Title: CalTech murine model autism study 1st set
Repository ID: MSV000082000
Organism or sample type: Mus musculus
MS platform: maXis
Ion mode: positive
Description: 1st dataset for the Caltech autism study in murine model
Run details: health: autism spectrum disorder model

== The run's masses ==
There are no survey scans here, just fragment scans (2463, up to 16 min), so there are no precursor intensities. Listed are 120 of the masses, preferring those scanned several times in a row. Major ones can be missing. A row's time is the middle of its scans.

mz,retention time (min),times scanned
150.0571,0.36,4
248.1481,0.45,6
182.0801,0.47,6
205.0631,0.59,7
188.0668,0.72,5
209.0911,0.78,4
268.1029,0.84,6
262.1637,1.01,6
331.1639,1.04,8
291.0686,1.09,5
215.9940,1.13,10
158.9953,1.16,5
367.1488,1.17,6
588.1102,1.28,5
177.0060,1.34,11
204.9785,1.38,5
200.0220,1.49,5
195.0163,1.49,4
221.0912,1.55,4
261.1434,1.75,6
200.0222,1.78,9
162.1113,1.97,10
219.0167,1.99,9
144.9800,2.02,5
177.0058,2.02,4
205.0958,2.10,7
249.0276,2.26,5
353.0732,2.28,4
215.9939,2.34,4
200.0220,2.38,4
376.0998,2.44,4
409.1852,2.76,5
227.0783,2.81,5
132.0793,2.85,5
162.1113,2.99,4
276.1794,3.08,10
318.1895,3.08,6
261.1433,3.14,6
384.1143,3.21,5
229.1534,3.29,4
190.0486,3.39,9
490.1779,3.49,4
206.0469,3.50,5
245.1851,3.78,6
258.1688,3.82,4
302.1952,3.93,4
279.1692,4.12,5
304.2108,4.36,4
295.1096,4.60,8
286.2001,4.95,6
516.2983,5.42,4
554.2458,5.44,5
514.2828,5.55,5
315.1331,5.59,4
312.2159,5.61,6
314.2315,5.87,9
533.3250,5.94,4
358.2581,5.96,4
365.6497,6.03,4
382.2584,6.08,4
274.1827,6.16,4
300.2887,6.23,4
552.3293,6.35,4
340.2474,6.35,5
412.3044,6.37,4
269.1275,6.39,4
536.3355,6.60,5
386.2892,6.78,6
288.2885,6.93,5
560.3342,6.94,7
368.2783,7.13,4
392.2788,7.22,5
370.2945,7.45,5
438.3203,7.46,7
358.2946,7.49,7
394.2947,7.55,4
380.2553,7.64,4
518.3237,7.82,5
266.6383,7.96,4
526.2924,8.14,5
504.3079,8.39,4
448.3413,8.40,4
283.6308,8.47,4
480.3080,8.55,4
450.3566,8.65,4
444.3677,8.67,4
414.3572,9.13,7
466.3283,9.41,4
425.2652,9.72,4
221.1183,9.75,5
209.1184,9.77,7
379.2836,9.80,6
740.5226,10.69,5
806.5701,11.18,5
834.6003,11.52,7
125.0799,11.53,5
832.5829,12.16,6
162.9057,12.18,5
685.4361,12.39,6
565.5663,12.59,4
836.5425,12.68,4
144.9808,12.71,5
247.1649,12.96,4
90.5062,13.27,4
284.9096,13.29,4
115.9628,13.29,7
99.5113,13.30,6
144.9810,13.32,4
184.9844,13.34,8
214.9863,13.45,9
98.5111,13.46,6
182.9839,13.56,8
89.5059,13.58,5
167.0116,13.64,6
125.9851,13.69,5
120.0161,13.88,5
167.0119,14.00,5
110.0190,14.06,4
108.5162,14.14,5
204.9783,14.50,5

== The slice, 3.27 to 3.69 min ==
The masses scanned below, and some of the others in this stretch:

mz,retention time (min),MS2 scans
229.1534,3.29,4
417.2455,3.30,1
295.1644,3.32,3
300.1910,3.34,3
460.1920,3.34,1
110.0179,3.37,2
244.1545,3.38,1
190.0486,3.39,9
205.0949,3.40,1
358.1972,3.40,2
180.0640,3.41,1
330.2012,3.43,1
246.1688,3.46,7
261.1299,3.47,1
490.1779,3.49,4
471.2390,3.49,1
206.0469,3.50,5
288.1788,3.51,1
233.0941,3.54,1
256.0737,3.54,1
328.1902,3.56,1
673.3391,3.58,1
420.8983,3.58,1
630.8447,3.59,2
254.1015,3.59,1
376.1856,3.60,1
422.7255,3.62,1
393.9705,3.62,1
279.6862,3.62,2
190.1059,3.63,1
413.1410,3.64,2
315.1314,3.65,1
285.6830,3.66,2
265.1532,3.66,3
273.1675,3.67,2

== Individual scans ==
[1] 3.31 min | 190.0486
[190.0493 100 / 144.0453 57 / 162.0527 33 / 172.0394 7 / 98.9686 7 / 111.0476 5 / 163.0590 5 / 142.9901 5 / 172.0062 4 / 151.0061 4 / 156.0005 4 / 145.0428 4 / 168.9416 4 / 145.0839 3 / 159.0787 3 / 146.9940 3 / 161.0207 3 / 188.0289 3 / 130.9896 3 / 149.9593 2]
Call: Composition C10H8NO3+; not identified further. This scan alone may not settle the call.

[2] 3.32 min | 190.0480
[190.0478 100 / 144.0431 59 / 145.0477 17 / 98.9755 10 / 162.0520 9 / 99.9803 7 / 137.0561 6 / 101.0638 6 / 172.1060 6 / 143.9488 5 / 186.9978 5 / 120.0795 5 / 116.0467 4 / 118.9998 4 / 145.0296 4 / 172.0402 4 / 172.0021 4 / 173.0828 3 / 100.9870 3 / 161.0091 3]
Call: C10H8NO3+; most likely C10H7NO3 as [M+H]+. No structure assigned.
Peak assignments:
  144.0431: C9H6NO+
  190.0478: precursor
Candidates for C10H7NO3 [M+H]+, with the chance of each:
  Kynurenic acid, O=C(O)c1cc(=O)c2ccccc2[nH]1 0.15
  8-hydroxy-2-quinolinecarboxylic acid, O=C(O)c1ccc2cccc(O)c2n1 0.04
  something else 0.81

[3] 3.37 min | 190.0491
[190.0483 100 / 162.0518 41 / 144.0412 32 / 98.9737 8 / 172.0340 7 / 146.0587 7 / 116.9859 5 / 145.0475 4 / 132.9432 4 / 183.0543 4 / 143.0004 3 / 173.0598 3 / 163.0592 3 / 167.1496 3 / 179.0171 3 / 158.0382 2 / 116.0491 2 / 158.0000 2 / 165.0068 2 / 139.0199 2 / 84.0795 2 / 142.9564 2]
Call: Composition C10H8NO3+; not identified further. This scan alone may not settle the call.

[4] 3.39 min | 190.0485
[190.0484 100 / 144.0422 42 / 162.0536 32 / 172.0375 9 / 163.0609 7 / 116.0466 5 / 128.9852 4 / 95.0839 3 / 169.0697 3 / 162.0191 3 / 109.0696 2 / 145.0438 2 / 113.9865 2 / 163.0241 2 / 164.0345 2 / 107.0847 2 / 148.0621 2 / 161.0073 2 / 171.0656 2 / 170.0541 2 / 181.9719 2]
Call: C10H8NO3+; most likely C10H7NO3 as [M+H]+. No structure assigned. This scan alone may not settle the call.
Peak assignments:
  144.0422: C9H6NO+
  162.0536: C9H8NO2+
  172.0375: C10H6NO2+
  190.0484: precursor
Candidates for C10H7NO3 [M+H]+, with the chance of each:
  Kynurenic acid, O=C(O)c1cc(=O)c2ccccc2[nH]1 0.28
  8-hydroxy-2-quinolinecarboxylic acid, O=C(O)c1ccc2cccc(O)c2n1 0.09
  something else 0.63

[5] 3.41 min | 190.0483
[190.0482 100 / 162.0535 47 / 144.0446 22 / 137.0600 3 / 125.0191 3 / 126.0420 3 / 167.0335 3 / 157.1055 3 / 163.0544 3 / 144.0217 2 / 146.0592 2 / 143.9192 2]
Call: Likely Kynurenic acid, O=C(O)c1cc(=O)c2ccccc2[nH]1 (C10H7NO3, [M+H]+). Class: Quinolines and derivatives. This scan alone may not settle the call.
Peak assignments:
  144.0446: C9H6NO+
  146.0592: C9H8NO+
  162.0535: C9H8NO2+
  190.0482: precursor
Candidates for C10H7NO3 [M+H]+, with the chance of each:
  Kynurenic acid, O=C(O)c1cc(=O)c2ccccc2[nH]1 0.73
  8-hydroxy-2-quinolinecarboxylic acid, O=C(O)c1ccc2cccc(O)c2n1 0.05
  something else 0.22

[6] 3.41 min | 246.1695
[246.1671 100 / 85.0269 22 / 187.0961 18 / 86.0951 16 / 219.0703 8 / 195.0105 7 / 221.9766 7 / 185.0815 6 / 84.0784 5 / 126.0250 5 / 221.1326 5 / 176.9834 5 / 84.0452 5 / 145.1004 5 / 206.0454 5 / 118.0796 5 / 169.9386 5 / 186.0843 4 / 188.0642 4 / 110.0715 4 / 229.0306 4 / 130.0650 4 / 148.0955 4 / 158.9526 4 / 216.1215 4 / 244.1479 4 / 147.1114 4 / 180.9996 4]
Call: Composition C12H24NO4+; not identified further. This scan alone may not settle the call.

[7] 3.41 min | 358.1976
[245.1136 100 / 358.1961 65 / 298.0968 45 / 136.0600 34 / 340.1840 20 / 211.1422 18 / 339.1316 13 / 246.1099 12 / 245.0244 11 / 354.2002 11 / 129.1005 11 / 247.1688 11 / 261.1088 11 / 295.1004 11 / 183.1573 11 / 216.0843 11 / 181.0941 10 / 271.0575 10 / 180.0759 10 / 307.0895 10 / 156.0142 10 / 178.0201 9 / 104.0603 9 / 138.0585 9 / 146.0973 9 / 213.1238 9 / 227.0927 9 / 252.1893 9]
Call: Best ion formula, uncertain: C16H28N3O6+. This scan alone may not settle the call.
Peak assignments:
  129.1005: C6H13N2O+
  136.0600: C4H10NO4+
  180.0759: C8H10N3O2+
  181.0941: C9H13N2O2+
  211.1422: C11H19N2O2+
  216.0843: C9H14NO5+
  246.1099: C14H16NO3+
  340.1840: C16H26N3O5+
  358.1961: precursor
Candidates for C16H27N3O6 [M+H]+, with the chance of each:
  Ile-Pro-Glu, CCC(C)C(N)C(=O)N1CCCC1C(=O)NC(CCC(=O)O)C(=O)O 0.09
  Leu-Pro-Glu, CC(C)CC(N)C(=O)N1CCCC1C(=O)NC(CCC(=O)O)C(=O)O 0.09
  Ile-Glu-Pro, CCC(C)C(N)C(=O)NC(CCC(=O)O)C(=O)N1CCCC1C(=O)O 0.03
  something else 0.79

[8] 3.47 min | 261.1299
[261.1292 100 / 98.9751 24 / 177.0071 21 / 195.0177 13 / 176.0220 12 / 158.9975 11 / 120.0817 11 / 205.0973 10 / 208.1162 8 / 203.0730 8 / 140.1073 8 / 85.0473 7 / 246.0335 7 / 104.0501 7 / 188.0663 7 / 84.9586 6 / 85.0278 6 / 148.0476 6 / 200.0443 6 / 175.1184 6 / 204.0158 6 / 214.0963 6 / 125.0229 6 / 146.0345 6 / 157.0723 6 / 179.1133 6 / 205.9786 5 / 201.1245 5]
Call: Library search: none. No confident formula.

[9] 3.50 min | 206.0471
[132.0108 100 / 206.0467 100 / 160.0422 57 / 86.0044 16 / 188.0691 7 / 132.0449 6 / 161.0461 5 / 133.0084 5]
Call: C7H12NO4S+; most likely C7H11NO4S as [M+H]+. No structure assigned. Class: Carboxylic acids and derivatives.
Peak assignments:
  86.0044: C3H4NS+
  132.0108: C4H6NO2S+
  160.0422: C6H10NO2S+
  206.0467: precursor
Candidates for C7H11NO4S [M+H]+, with the chance of each:
  2-ethoxycarbonyl-1,3-thiazolidine-4-carboxylic acid, CCOC(=O)C1NC(C(=O)O)CS1 0.18
  CC(C(=O)O)C1NC(C(=O)O)CS1 (in silico) 0.09
  something else 0.73

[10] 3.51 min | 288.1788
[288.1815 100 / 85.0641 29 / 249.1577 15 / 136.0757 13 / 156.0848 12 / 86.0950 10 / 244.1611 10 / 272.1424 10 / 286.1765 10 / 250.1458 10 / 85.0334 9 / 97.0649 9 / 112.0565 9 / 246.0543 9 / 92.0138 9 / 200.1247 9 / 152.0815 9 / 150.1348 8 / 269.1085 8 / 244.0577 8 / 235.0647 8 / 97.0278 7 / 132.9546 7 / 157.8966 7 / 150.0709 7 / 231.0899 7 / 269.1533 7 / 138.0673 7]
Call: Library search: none. No confident formula. Fragments with one fitting formula: 86.0950 C5H12N+.

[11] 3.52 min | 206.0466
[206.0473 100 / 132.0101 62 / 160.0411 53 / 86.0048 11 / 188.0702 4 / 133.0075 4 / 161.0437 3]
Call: C7H12NO4S+; most likely C7H11NO4S as [M+H]+. No structure assigned. Class: Carboxylic acids and derivatives.
Peak assignments:
  86.0048: C3H4NS+
  132.0101: C4H6NO2S+
  160.0411: C6H10NO2S+
  206.0473: precursor
Candidates for C7H11NO4S [M+H]+, with the chance of each:
  2-ethoxycarbonyl-1,3-thiazolidine-4-carboxylic acid, CCOC(=O)C1NC(C(=O)O)CS1 0.18
  CC(C(=O)O)C1NC(C(=O)O)CS1 (in silico) 0.09
  something else 0.73

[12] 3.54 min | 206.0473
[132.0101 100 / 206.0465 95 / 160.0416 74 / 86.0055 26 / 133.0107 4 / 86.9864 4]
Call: C7H12NO4S+; most likely C7H11NO4S as [M+H]+. No structure assigned. Class: Carboxylic acids and derivatives.
Peak assignments:
  86.0055: C3H4NS+
  132.0101: C4H6NO2S+
  160.0416: C6H10NO2S+
  206.0465: precursor
Candidates for C7H11NO4S [M+H]+, with the chance of each:
  2-ethoxycarbonyl-1,3-thiazolidine-4-carboxylic acid, CCOC(=O)C1NC(C(=O)O)CS1 0.18
  CC(C(=O)O)C1NC(C(=O)O)CS1 (in silico) 0.09
  something else 0.73

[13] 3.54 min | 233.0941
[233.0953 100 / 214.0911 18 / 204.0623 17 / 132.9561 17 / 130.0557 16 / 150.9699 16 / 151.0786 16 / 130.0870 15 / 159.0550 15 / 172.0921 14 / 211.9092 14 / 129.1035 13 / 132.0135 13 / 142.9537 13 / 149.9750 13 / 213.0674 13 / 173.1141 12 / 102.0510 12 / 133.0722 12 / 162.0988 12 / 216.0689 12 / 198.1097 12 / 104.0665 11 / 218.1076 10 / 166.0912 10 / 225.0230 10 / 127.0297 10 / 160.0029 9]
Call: Best ion formula, uncertain: C9H17N2O3S+. This scan alone may not settle the call.

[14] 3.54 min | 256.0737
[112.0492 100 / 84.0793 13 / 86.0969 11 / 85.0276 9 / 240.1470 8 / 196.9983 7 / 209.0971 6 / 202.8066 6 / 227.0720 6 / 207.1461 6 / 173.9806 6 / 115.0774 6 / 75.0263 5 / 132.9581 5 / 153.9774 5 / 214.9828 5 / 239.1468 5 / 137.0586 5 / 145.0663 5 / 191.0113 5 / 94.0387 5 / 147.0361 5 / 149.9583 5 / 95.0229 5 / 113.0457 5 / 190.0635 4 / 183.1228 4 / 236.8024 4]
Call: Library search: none. Candidate ion formulas, none certain: C10H14N3O3S+, score 0.84. The first would be C10H13N3O3S as [M+H]+. If C10H14N3O3S+: fragments: 196.9983 C7H5N2O3S+, 190.0635 C6H12N3O2S+, 145.0663 C7H13OS+, 137.0586 C8H9O2+, 112.0492 C4H6N3O+, 95.0229 C4H3N2O+, 94.0387 C4H4N3+, 85.0276 C4H5O2+, 84.0793 C5H10N+, 75.0263 C3H7S+.

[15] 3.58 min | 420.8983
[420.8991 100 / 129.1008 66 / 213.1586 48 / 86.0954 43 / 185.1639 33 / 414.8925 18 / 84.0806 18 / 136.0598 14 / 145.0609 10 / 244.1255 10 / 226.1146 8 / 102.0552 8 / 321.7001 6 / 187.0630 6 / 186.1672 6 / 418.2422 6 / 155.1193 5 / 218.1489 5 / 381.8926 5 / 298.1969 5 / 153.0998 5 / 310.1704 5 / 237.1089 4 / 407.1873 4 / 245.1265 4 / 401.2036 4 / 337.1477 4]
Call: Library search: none. No confident formula. Fragments with one fitting formula: 102.0552 C4H8NO2+, 86.0954 C5H12N+, 84.0806 C5H10N+.

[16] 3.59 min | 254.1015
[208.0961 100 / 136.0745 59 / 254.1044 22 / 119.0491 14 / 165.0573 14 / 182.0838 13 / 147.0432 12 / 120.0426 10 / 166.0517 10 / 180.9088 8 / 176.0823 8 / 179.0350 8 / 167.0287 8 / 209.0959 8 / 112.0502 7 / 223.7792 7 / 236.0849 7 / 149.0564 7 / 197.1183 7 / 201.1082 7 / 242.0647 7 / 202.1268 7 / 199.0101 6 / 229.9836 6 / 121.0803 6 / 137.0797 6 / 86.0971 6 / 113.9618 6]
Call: [M+H]+ of C12H15NO5; a weak lead is N-Lactoyl-tyrosine (N-Lac-Tyr), CC(O)C(=O)NC(Cc1ccc(O)cc1)C(=O)O or something close to it. Class: Carboxylic acids and derivatives.
Peak assignments:
  86.0971: C5H12N+
  119.0491: C8H7O+
  120.0426: C7H6NO+
  136.0745: C8H10NO+
  147.0432: C9H7O2+
  208.0961: C11H14NO3+
Candidates for C12H15NO5 [M+H]+, with the chance of each:
  N-Lactoyl-tyrosine (N-Lac-Tyr), CC(O)C(=O)NC(Cc1ccc(O)cc1)C(=O)O 0.33
  something else 0.67

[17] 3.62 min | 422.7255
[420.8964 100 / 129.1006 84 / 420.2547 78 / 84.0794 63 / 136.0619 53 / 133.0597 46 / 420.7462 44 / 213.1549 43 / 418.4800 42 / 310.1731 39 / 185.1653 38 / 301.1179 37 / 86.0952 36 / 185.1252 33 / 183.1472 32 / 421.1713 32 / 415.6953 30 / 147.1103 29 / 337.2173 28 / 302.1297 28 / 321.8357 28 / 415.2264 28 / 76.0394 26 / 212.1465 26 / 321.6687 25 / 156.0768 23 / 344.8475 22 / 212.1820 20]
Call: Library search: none. No confident formula. Fragments with one fitting formula: 147.1103 C6H15N2O2+, 86.0952 C5H12N+, 84.0794 C5H10N+, 76.0394 C2H6NO2+.

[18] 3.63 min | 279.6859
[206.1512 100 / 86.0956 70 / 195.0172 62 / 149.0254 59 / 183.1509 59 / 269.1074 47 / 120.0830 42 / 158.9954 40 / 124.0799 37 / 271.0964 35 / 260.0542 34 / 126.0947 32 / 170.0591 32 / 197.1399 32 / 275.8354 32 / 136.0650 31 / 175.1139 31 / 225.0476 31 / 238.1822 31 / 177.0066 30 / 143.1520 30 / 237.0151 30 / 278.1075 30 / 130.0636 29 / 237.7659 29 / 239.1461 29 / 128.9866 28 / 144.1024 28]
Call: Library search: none. No confident formula.

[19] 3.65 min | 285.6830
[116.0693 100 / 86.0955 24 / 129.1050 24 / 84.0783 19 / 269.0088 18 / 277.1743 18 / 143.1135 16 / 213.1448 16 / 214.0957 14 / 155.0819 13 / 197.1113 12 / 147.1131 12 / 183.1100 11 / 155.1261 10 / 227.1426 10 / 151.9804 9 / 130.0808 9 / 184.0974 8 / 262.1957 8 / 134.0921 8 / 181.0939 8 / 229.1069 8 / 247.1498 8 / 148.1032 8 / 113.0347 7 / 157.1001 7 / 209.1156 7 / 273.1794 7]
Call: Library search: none. No confident formula.

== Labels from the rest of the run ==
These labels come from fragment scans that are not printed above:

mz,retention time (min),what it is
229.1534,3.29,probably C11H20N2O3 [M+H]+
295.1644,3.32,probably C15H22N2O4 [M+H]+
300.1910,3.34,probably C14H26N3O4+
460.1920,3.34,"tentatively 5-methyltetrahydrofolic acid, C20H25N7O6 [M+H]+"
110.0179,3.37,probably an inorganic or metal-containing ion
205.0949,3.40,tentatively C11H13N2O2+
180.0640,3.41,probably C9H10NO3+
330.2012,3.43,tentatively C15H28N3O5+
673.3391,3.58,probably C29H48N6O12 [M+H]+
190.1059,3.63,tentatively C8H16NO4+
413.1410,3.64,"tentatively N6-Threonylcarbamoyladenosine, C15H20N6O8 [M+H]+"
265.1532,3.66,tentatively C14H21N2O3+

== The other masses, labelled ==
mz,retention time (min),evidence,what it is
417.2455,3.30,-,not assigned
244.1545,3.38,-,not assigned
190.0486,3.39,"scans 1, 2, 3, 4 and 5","likely Kynurenic acid, C10H7NO3 [M+H]+"
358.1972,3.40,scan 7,tentatively C16H28N3O6+
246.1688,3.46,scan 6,probably C12H24NO4+
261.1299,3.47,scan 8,not assigned
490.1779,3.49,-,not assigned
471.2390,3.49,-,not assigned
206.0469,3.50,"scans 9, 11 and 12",probably C7H11NO4S [M+H]+
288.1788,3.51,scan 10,not assigned
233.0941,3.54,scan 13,tentatively C9H17N2O3S+
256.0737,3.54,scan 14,not assigned
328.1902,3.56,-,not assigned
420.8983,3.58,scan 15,not assigned
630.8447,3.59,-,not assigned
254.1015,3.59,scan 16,"tentatively N-Lactoyl-tyrosine (N-Lac-Tyr) or an isomer, C12H15NO5 [M+H]+"
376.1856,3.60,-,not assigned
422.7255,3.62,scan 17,not assigned
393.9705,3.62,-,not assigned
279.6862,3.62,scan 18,not assigned
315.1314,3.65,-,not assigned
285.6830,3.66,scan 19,not assigned
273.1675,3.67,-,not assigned